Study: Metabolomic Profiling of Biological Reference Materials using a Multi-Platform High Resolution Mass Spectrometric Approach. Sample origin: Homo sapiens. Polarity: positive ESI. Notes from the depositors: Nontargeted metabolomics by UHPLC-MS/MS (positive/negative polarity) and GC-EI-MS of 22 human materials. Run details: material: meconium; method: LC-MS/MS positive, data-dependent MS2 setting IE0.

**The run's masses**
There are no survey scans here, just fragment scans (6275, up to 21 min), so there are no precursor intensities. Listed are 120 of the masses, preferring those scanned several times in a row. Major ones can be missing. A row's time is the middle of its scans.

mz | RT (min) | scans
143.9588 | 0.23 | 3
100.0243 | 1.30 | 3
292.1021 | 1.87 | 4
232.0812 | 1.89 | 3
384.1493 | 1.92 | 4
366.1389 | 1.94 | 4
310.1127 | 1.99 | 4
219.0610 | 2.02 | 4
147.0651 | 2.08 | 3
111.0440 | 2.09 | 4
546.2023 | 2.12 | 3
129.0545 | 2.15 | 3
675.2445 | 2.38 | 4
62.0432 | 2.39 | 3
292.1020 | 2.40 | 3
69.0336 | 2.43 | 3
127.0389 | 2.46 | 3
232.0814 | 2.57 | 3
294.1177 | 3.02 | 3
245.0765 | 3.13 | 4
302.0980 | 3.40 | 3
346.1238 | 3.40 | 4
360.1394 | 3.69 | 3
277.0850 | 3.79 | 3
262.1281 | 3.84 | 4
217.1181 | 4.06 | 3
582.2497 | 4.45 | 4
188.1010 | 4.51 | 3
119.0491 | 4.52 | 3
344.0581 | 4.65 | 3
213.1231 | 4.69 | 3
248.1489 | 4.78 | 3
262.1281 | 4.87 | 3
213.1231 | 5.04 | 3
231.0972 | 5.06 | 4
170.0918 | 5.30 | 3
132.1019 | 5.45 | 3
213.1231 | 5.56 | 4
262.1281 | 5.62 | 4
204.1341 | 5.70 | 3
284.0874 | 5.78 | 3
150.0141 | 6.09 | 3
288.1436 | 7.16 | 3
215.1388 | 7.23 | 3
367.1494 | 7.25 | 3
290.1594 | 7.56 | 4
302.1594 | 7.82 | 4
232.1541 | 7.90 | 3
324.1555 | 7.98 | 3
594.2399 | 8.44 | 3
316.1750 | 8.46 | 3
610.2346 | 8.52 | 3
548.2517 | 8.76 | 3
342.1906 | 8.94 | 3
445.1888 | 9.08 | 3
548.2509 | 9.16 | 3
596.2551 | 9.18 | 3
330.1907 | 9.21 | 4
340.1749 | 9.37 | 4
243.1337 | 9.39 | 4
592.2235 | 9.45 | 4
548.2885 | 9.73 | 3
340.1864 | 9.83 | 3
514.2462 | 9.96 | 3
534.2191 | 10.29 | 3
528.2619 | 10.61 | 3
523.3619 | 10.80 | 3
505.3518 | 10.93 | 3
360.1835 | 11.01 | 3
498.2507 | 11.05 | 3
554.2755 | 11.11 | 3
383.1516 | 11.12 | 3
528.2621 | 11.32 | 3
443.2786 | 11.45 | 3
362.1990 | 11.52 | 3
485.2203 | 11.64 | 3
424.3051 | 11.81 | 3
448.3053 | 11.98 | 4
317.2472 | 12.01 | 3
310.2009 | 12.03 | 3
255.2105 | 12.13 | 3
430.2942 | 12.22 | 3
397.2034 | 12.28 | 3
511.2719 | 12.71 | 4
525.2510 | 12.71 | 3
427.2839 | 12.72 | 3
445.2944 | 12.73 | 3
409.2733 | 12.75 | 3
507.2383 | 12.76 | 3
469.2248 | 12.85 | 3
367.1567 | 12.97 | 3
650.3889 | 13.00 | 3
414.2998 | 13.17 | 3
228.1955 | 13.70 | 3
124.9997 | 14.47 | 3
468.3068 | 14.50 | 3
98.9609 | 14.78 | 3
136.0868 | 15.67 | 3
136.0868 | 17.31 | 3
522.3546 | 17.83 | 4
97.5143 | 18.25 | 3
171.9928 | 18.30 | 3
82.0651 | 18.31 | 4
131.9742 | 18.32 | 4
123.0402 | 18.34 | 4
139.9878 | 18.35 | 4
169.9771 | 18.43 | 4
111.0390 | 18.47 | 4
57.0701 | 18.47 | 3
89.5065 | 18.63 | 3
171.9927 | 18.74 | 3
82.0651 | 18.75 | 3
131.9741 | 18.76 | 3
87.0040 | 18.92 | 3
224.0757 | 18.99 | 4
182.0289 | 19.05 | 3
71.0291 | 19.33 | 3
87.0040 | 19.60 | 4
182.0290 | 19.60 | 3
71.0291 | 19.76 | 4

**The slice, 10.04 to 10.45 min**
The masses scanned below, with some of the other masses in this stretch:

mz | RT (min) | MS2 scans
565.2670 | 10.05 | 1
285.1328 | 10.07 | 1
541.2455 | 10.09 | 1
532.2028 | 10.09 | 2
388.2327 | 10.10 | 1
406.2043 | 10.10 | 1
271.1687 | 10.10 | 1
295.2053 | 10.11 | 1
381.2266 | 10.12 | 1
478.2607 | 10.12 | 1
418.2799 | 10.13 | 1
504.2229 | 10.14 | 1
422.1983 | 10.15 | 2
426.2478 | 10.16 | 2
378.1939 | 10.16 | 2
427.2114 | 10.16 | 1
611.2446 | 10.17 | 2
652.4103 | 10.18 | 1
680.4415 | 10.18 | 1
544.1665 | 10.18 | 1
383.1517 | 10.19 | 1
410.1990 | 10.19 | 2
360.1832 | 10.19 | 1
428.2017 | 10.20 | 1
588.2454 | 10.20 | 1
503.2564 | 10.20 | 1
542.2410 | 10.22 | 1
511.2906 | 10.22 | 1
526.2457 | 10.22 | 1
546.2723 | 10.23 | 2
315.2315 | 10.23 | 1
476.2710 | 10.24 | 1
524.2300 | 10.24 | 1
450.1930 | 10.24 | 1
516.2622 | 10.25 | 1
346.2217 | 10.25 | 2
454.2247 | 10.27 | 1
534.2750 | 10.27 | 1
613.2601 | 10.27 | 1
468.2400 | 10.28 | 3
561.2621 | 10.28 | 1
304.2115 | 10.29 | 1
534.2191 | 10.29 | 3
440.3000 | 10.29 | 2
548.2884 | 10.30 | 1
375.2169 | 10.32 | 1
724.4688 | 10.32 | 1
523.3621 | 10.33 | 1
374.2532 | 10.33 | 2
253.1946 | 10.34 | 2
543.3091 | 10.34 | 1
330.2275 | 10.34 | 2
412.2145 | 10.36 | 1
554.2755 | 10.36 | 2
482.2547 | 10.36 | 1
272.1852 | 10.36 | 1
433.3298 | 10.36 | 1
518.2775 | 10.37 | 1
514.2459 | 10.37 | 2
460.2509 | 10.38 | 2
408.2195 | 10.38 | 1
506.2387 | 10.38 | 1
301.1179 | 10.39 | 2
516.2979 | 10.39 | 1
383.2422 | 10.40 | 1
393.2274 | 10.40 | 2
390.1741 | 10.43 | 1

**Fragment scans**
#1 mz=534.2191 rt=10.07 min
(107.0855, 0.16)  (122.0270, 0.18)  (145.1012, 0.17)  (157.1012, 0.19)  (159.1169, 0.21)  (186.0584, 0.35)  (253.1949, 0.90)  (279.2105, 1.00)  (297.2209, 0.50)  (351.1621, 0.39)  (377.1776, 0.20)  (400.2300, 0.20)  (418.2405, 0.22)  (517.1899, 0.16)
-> By mass alone: 159.1169 C12H15+, 157.1012 C12H13+, 145.1012 C11H13+, 107.0855 C8H11+. No confident formula. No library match.

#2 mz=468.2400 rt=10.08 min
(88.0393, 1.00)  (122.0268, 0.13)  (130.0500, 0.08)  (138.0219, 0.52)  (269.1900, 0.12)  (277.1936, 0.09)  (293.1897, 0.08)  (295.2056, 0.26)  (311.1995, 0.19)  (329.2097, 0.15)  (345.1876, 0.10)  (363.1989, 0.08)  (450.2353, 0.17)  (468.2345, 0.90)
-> By mass alone: 130.0500 C5H8NO3+, 88.0393 C3H6NO2+. Tentative formulas, best first: C24H38NO6S+, score 0.25. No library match.

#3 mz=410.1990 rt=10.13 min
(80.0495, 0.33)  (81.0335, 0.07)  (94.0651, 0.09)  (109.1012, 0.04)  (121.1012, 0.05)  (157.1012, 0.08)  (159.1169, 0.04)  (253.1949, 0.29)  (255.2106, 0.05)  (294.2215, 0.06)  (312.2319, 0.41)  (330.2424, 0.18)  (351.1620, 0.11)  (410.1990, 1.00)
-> Ion formula probably C21H32NO5S+. Another ion of the same compound would help confirm this.
Fragment ions: 80.0495 C5H6N+ | 81.0335 C5H5O+ | 94.0651 C6H8N+ | 109.1012 C8H13+ | 121.1012 C9H13+ | 157.1012 C12H13+ | 159.1169 C12H15+ | 253.1949 C19H25+ | 255.2106 C19H27+ | 312.2319 C21H30NO+ (loss of H2O4S) | 330.2424 C21H32NO2+ (loss of SO3) | 351.1620 C19H27O4S+ (loss of C2H5NO) | 410.1990 precursor

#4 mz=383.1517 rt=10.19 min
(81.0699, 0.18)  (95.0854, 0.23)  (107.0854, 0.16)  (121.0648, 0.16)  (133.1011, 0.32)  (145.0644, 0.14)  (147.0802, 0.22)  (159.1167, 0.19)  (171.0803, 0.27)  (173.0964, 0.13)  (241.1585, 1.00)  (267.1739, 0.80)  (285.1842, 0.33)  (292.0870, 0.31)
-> By mass alone: 159.1167 C12H15+, 133.1011 C10H13+, 121.0648 C8H9O+, 107.0854 C8H11+, 95.0854 C7H11+, 81.0699 C6H9+. No confident formula. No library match. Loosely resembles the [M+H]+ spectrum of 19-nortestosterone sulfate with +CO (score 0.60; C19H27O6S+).

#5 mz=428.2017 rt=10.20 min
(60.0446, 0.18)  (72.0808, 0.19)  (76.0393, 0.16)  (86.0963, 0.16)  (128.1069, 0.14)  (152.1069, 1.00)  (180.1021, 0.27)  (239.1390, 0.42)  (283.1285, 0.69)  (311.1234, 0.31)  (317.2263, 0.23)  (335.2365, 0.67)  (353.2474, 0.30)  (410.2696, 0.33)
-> Ion formula probably C19H30N3O8+.
Fragment ions: 60.0446 C2H6NO+ | 72.0808 C4H10N+ | 76.0393 C2H6NO2+ | 86.0963 C5H12N+ | 128.1069 C7H14NO+ | 152.1069 C9H14NO+ | 180.1021 C10H14NO2+ | 239.1390 C12H19N2O3+ | 283.1285 C13H19N2O5+ | 311.1234 C14H19N2O6+

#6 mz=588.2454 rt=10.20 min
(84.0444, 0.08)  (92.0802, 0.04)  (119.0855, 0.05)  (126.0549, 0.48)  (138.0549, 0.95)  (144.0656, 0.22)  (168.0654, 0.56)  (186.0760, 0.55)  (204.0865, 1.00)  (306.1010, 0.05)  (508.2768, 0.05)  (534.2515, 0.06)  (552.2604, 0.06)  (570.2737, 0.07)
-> By mass alone: 168.0654 C8H10NO3+, 144.0656 C6H10NO3+, 138.0549 C7H8NO2+, 126.0549 C6H8NO2+, 84.0444 C4H6NO+. Tentative formulas, best first: C27H42NO11S+, score 0.25. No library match.

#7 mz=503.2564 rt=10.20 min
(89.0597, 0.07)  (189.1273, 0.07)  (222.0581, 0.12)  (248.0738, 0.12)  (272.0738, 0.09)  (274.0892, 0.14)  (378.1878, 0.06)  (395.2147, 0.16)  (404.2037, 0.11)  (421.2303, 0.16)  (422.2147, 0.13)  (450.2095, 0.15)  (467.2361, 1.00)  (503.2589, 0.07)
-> Ion C27H39N2O5S+, likely [M+H]+ of C27H38N2O5S; structure open.
Fragment ions: 189.1273 C13H17O+ | 222.0581 C11H12NO2S+ | 248.0738 C13H14NO2S+ | 272.0738 C15H14NO2S+ | 274.0892 C15H16NO2S+ | 378.1878 C24H28NOS+ | 395.2147 C24H31N2OS+ | 404.2037 C26H30NOS+ | 421.2303 C26H33N2OS+ | 422.2147 C26H32NO2S+ | 450.2095 C27H32NO3S+ (loss of 2 H2O + NH3) | 467.2361 C27H35N2O3S+ (loss of 2 H2O) | 503.2589 precursor

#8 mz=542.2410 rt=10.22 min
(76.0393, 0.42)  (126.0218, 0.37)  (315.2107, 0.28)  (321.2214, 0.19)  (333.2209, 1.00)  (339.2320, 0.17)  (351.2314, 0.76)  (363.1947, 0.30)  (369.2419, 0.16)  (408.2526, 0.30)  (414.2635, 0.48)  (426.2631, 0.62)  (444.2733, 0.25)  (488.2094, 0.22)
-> Composition C26H40NO9S+; not identified further. Likely class: Steroids and steroid derivatives.
Fragment ions: 76.0393 C2H6NO2+ | 126.0218 C2H8NO3S+ | 315.2107 C24H27+ | 321.2214 C23H29O+ | 333.2209 C24H29O+ | 339.2320 C23H31O2+ | 351.2314 C24H31O2+ | 363.1947 C24H27O3+ | 369.2419 C24H33O3+ | 414.2635 C25H36NO4+ | 444.2733 C26H38NO5+ (loss of H2O4S) | 488.2094 C26H34NO6S+ (loss of 3 H2O)

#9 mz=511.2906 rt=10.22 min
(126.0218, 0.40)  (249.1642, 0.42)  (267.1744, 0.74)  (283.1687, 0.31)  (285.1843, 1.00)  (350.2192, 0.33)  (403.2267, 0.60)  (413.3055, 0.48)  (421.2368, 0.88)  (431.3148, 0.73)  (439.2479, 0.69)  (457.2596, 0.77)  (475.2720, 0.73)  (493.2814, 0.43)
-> Mass differences fit H2O to 493.2814, 3 H2O to 457.2596. Tentative formulas, best first: C28H39N4O5+, score 0.25. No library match.

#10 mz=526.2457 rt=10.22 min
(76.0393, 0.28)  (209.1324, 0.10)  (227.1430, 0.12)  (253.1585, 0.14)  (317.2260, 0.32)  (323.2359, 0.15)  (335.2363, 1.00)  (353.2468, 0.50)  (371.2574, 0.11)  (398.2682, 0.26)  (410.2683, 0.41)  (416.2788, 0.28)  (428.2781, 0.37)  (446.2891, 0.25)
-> Ion formula probably C26H40NO8S+.
Fragment ions: 76.0393 C2H6NO2+ | 209.1324 C16H17+ | 227.1430 C16H19O+ | 253.1585 C18H21O+ | 317.2260 C24H29+ | 323.2359 C23H31O+ | 335.2363 C24H31O+ | 353.2468 C24H33O2+ | 371.2574 C24H35O3+ | 398.2682 C25H36NO3+ | 416.2788 C25H38NO4+ | 428.2781 C26H38NO4+ (loss of H2O4S) | 446.2891 C26H40NO5+ (loss of SO3)

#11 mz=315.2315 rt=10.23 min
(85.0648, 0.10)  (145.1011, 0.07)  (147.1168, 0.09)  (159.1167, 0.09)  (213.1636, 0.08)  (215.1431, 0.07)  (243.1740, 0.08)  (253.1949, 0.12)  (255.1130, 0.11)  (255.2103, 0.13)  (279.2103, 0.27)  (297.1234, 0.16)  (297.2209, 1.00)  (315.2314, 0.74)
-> Composition C21H31O2+; not identified further. Likely class: Steroids and steroid derivatives.
Fragment ions: 85.0648 C5H9O+ | 145.1011 C11H13+ | 147.1168 C11H15+ | 159.1167 C12H15+ | 213.1636 C16H21+ | 215.1431 C15H19O+ | 243.1740 C17H23O+ (loss of C4H8O) | 253.1949 C19H25+ (loss of C2H6O2) | 255.2103 C19H27+ (loss of C2H4O2) | 279.2103 C21H27+ (loss of 2 H2O) | 297.2209 C21H29O+ (loss of H2O) | 315.2314 precursor

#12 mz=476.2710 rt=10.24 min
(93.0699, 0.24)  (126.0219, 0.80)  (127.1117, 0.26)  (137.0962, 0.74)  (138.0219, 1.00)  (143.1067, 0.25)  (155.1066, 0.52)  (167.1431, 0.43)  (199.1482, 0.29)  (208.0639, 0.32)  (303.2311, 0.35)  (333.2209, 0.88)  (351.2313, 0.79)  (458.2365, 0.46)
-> Ion formula probably C20H38N5O8+. This spectrum alone may not be enough to confirm it.
Fragment ions: 93.0699 C7H9+ | 127.1117 C8H15O+ | 137.0962 C9H13O+ | 143.1067 C8H15O2+ | 155.1066 C9H15O2+ | 167.1431 C11H19O+ | 199.1482 C15H19+ | 208.0639 C13H8N2O+• | 303.2311 C18H29N3O+• | 458.2365 C20H34N4O8+•

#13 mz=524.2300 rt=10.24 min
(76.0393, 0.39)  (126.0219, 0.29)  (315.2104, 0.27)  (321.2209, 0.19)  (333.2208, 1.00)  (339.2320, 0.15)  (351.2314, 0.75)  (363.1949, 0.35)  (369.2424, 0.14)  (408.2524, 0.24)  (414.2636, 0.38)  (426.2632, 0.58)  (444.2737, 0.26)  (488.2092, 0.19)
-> Ion formula probably C26H38NO8S+.
Fragment ions: 76.0393 C2H6NO2+ | 126.0219 C2H8NO3S+ | 315.2104 C24H27+ | 321.2209 C23H29O+ | 333.2208 C24H29O+ | 339.2320 C23H31O2+ | 351.2314 C24H31O2+ | 363.1949 C24H27O3+ | 369.2424 C24H33O3+ | 414.2636 C25H36NO4+ | 426.2632 C26H36NO4+ (loss of H2O4S) | 444.2737 C26H38NO5+ (loss of SO3) | 488.2092 C26H34NO6S+ (loss of 2 H2O)

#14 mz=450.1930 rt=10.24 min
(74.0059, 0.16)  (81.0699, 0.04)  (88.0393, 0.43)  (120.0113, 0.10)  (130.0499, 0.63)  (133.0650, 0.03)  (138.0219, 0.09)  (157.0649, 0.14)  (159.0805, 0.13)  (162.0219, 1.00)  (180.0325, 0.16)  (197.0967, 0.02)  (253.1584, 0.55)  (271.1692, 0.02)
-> Ion C23H32NO6S+, likely [M+H]+ of C23H31NO6S; structure open. Likely class: Steroids and steroid derivatives.
Fragment ions: 74.0059 C2H4NS+ | 88.0393 C3H6NO2+ | 120.0113 C3H6NO2S+ | 130.0499 C5H8NO3+ | 138.0219 C3H8NO3S+ | 157.0649 C11H9O+ | 159.0805 C11H11O+ | 162.0219 C5H8NO3S+ | 180.0325 C5H10NO4S+ | 253.1584 C18H21O+

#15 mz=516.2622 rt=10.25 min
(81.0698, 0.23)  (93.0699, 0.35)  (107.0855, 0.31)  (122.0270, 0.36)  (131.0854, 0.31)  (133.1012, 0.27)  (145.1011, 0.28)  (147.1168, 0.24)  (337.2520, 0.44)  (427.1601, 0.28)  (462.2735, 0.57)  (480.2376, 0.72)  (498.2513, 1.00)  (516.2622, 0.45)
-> Ion C25H42NO8S+, likely [M+H]+ of C25H41NO8S; structure open.
Fragment ions: 81.0698 C6H9+ | 93.0699 C7H9+ | 107.0855 C8H11+ | 122.0270 C3H8NO2S+ | 131.0854 C10H11+ | 133.1012 C10H13+ | 145.1011 C11H13+ | 147.1168 C11H15+ | 337.2520 C24H33O+ | 498.2513 C25H40NO7S+ (loss of H2O) | 516.2622 precursor

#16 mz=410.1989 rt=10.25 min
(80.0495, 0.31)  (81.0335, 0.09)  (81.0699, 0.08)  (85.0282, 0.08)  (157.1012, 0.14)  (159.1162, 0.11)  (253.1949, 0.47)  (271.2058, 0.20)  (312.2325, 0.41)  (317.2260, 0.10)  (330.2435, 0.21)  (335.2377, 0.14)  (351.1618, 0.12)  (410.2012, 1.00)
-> Mass differences fit SO3 to 330.2435. Tentative formulas, best first: C21H32NO5S+, score 0.71. If right, neutral C21H31NO5S, [M+H]+. Under C21H32NO5S+: fragment formulas: 351.1618 C19H27O4S+, 330.2435 C21H32NO2+, 312.2325 C21H30NO+, 271.2058 C19H27O+, 253.1949 C19H25+, 159.1162 C12H15+, 157.1012 C12H13+, 85.0282 C4H5O2+, 81.0699 C6H9+, 81.0335 C5H5O+, 80.0495 C5H6N+. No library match.

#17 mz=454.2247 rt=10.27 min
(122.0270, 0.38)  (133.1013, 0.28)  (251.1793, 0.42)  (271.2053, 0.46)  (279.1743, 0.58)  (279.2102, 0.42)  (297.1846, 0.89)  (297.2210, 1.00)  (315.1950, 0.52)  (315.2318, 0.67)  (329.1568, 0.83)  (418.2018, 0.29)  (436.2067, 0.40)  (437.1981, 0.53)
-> Ion formula probably C23H36NO6S+.
Fragment ions: 122.0270 C3H8NO2S+ | 133.1013 C10H13+ | 251.1793 C19H23+ | 271.2053 C19H27O+ | 279.1743 C20H23O+ | 279.2102 C21H27+ | 297.1846 C20H25O2+ | 297.2210 C21H29O+ | 315.1950 C20H27O3+ | 315.2318 C21H31O2+ | 329.1568 C20H25O2S+ | 437.1981 C23H33O6S+ (loss of NH3)

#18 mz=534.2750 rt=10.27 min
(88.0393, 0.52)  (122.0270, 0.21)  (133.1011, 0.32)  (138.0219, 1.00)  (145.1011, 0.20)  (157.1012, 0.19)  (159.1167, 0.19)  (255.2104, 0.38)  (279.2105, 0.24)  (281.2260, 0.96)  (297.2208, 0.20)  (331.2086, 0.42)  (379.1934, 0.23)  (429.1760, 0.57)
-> By mass alone: 159.1167 C12H15+, 157.1012 C12H13+, 145.1011 C11H13+, 133.1011 C10H13+, 88.0393 C3H6NO2+. No confident formula. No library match.

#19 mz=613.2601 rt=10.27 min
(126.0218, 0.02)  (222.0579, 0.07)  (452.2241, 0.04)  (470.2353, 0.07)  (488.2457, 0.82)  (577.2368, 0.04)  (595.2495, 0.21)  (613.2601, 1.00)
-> Formula only (level 4): C35H34F2N4O4, [M+H]+.
Fragment ions: 222.0579 C8H10F2NO4+ | 452.2241 C27H31FNO4+ | 595.2495 C35H33F2N4O3+ (loss of H2O) | 613.2601 precursor

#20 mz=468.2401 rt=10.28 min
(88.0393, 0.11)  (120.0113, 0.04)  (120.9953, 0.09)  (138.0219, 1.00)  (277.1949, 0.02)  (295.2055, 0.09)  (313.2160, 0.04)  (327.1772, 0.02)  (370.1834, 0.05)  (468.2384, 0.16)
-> Tentative formulas, best first: C24H38NO6S+, score 0.67. Under C24H38NO6S+: assigned ions: 370.1834 C22H28NO2S+, 295.2055 C21H27O+, 138.0219 C3H8NO3S+, 120.9953 C3H5O3S+, 120.0113 C3H6NO2S+, 88.0393 C3H6NO2+. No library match.

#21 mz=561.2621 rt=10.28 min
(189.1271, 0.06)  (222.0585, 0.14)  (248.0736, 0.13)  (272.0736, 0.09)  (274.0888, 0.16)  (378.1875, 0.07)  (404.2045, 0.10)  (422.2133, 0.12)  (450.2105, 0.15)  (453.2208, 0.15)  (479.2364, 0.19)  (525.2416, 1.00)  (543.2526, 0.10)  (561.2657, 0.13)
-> Ion formula probably C29H41N2O7S+.
Fragment ions: 189.1271 C13H17O+ | 222.0585 C11H12NO2S+ | 248.0736 C13H14NO2S+ | 272.0736 C15H14NO2S+ | 274.0888 C15H16NO2S+ | 378.1875 C24H28NOS+ | 404.2045 C26H30NOS+ | 422.2133 C26H32NO2S+ | 450.2105 C27H32NO3S+ | 453.2208 C26H33N2O3S+ | 479.2364 C28H35N2O3S+ | 525.2416 C29H37N2O5S+ (loss of 2 H2O) | 543.2526 C29H39N2O6S+ (loss of H2O) | 561.2657 precursor

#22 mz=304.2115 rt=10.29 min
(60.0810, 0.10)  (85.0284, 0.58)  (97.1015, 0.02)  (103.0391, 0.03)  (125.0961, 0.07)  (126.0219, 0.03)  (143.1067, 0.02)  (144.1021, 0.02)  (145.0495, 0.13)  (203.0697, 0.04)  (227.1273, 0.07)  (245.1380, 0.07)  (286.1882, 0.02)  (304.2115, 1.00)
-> acylcarnitine; CAR 8:0;O; C15H29NO5; [M+H]+.
Fragment ions: 60.0810 C3H10N+ | 85.0284 C4H5O2+ | 103.0391 C4H7O3+ | 125.0961 C8H13O+ | 145.0495 C6H9O4+ | 227.1273 C12H19O4+ | 245.1380 C12H21O5+ (loss of C3H9N) | 304.2115 precursor

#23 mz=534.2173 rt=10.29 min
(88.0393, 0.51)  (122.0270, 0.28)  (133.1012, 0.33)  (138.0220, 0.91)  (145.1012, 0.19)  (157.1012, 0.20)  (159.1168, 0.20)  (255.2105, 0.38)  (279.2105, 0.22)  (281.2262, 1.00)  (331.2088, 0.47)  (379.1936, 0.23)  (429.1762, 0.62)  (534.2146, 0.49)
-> By mass alone: 159.1168 C12H15+, 157.1012 C12H13+, 145.1012 C11H13+, 133.1012 C10H13+, 88.0393 C3H6NO2+. No confident formula. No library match.

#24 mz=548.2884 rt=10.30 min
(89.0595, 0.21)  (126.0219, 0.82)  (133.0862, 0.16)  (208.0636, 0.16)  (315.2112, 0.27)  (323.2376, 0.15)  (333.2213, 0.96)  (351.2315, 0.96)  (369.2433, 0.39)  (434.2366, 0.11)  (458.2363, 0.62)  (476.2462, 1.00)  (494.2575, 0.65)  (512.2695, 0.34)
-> Ion C26H46NO9S+, likely [M+H]+ of C26H45NO9S; structure open. Likely class: Steroids and steroid derivatives.
Fragment ions: 89.0595 C4H9O2+ | 126.0219 C2H8NO3S+ | 133.0862 C6H13O3+ | 208.0636 C7H14NO4S+ | 323.2376 C23H31O+ | 333.2213 C24H29O+ | 351.2315 C24H31O2+ | 369.2433 C24H33O3+ | 458.2363 C26H36NO4S+ | 476.2462 C26H38NO5S+ | 494.2575 C26H40NO6S+ (loss of 3 H2O) | 512.2695 C26H42NO7S+ (loss of 2 H2O)

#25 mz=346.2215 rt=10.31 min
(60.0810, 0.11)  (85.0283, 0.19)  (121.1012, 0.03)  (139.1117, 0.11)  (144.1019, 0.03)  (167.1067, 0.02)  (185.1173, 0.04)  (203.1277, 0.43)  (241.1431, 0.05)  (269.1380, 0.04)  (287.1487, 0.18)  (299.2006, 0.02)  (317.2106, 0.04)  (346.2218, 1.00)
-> CAR 10:1;O2, C17H31NO6, [M+H]+; acylcarnitine by its class-specific fragments.
Fragment ions: 60.0810 C3H10N+ | 85.0283 C4H5O2+ | 121.1012 C9H13+ | 139.1117 C9H15O+ | 144.1019 C7H14NO2+ | 167.1067 C10H15O2+ | 185.1173 C10H17O3+ | 203.1277 C10H19O4+ | 241.1431 C13H21O4+ | 269.1380 C14H21O5+ | 287.1487 C14H23O6+ (loss of C3H9N) | 346.2218 precursor

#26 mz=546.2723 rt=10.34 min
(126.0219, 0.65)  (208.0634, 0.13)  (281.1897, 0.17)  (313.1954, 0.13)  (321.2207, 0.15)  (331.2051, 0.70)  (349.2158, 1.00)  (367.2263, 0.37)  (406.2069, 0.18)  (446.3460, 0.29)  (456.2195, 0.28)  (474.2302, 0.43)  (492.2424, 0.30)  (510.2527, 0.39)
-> Ion C26H44NO9S+, likely [M+H]+ of C26H43NO9S; structure open.
Fragment ions: 126.0219 C2H8NO3S+ | 208.0634 C7H14NO4S+ | 281.1897 C20H25O+ | 321.2207 C23H29O+ | 331.2051 C24H27O+ | 349.2158 C24H29O2+ | 367.2263 C24H31O3+ | 406.2069 C18H32NO9+ | 456.2195 C26H34NO4S+ | 474.2302 C26H36NO5S+ | 492.2424 C26H38NO6S+ (loss of 3 H2O) | 510.2527 C26H40NO7S+ (loss of 2 H2O)

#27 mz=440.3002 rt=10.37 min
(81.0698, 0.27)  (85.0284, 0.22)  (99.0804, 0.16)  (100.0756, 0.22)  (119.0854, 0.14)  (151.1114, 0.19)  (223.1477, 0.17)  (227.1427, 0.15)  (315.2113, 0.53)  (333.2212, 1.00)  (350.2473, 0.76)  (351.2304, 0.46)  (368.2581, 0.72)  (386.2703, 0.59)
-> Ion formula probably C24H42NO6+. This spectrum alone may not be enough to confirm it.
Fragment ions: 81.0698 C6H9+ | 85.0284 C4H5O2+ | 99.0804 C6H11O+ | 119.0854 C9H11+ | 151.1114 C10H15O+ | 223.1477 C17H19+ | 227.1427 C16H19O+ | 350.2473 C24H32NO+ | 351.2304 C24H31O2+ | 368.2581 C24H34NO2+ | 386.2703 C24H36NO3+ (loss of 3 H2O)

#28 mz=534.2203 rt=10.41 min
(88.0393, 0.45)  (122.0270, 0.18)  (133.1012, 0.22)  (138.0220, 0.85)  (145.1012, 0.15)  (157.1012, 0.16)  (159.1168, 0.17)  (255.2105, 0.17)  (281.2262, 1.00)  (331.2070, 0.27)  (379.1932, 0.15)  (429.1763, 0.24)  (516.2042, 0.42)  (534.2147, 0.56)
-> By mass alone: 159.1168 C12H15+, 157.1012 C12H13+, 145.1012 C11H13+, 133.1012 C10H13+, 88.0393 C3H6NO2+. No confident formula. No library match.

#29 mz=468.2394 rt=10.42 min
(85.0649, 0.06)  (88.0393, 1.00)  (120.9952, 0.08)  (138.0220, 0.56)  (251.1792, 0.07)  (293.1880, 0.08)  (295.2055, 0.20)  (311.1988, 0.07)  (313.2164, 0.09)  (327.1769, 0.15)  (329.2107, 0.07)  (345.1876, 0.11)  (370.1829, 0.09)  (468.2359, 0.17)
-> By mass alone: 88.0393 C3H6NO2+, 85.0649 C5H9O+. No confident formula. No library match.

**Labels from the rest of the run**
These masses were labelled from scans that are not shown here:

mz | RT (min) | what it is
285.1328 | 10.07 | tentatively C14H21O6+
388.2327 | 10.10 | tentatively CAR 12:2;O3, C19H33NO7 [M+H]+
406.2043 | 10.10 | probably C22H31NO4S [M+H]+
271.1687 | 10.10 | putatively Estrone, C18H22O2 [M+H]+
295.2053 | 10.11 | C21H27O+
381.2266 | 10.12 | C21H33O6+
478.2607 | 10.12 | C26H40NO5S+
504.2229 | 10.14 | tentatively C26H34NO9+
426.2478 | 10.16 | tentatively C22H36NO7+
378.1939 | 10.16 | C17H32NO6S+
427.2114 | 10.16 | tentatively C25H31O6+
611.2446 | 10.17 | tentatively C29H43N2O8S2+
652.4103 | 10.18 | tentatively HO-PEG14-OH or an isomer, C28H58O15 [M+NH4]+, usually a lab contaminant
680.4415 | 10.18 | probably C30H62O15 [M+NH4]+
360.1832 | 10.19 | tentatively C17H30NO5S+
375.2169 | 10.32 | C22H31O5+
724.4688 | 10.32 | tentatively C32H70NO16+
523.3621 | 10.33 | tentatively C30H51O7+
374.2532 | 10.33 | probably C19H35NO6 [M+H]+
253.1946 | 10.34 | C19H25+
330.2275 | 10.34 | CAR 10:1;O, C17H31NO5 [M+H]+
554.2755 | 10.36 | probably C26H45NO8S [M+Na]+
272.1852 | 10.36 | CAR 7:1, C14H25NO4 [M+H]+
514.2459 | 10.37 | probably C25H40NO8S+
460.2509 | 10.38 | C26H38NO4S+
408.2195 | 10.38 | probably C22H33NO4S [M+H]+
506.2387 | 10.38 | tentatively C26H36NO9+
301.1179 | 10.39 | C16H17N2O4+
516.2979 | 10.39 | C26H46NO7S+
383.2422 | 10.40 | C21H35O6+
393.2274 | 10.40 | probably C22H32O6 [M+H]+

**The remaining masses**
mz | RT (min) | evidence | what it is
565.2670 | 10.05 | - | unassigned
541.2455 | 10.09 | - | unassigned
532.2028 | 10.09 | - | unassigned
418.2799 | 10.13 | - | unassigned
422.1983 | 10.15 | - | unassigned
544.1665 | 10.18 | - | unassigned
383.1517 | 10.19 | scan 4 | unassigned
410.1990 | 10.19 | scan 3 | tentatively C21H32NO5S+
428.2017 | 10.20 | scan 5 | tentatively C19H30N3O8+
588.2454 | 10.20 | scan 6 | unassigned
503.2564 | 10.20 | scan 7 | probably C27H38N2O5S [M+H]+
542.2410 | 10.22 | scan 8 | C26H40NO9S+
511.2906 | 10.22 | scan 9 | unassigned
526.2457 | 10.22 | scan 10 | tentatively C26H40NO8S+
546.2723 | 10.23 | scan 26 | probably C26H43NO9S [M+H]+
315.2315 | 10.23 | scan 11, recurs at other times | C21H31O2+ (perhaps background, or a peak's tail)
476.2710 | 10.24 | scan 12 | tentatively C20H38N5O8+
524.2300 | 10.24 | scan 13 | tentatively C26H38NO8S+
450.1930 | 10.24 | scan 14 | probably C23H31NO6S [M+H]+
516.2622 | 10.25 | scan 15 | probably C25H41NO8S [M+H]+
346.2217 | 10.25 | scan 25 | CAR 10:1;O2, C17H31NO6 [M+H]+
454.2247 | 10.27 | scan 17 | tentatively C23H36NO6S+
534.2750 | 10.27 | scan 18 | unassigned
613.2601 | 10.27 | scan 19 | probably C35H34F2N4O4 [M+H]+
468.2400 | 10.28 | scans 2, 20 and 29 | unassigned
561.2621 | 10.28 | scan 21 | tentatively C29H41N2O7S+
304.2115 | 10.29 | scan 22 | CAR 8:0;O, C15H29NO5 [M+H]+
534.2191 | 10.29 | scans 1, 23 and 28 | unassigned
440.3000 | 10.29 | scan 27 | tentatively C24H42NO6+
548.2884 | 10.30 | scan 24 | probably C26H45NO9S [M+H]+
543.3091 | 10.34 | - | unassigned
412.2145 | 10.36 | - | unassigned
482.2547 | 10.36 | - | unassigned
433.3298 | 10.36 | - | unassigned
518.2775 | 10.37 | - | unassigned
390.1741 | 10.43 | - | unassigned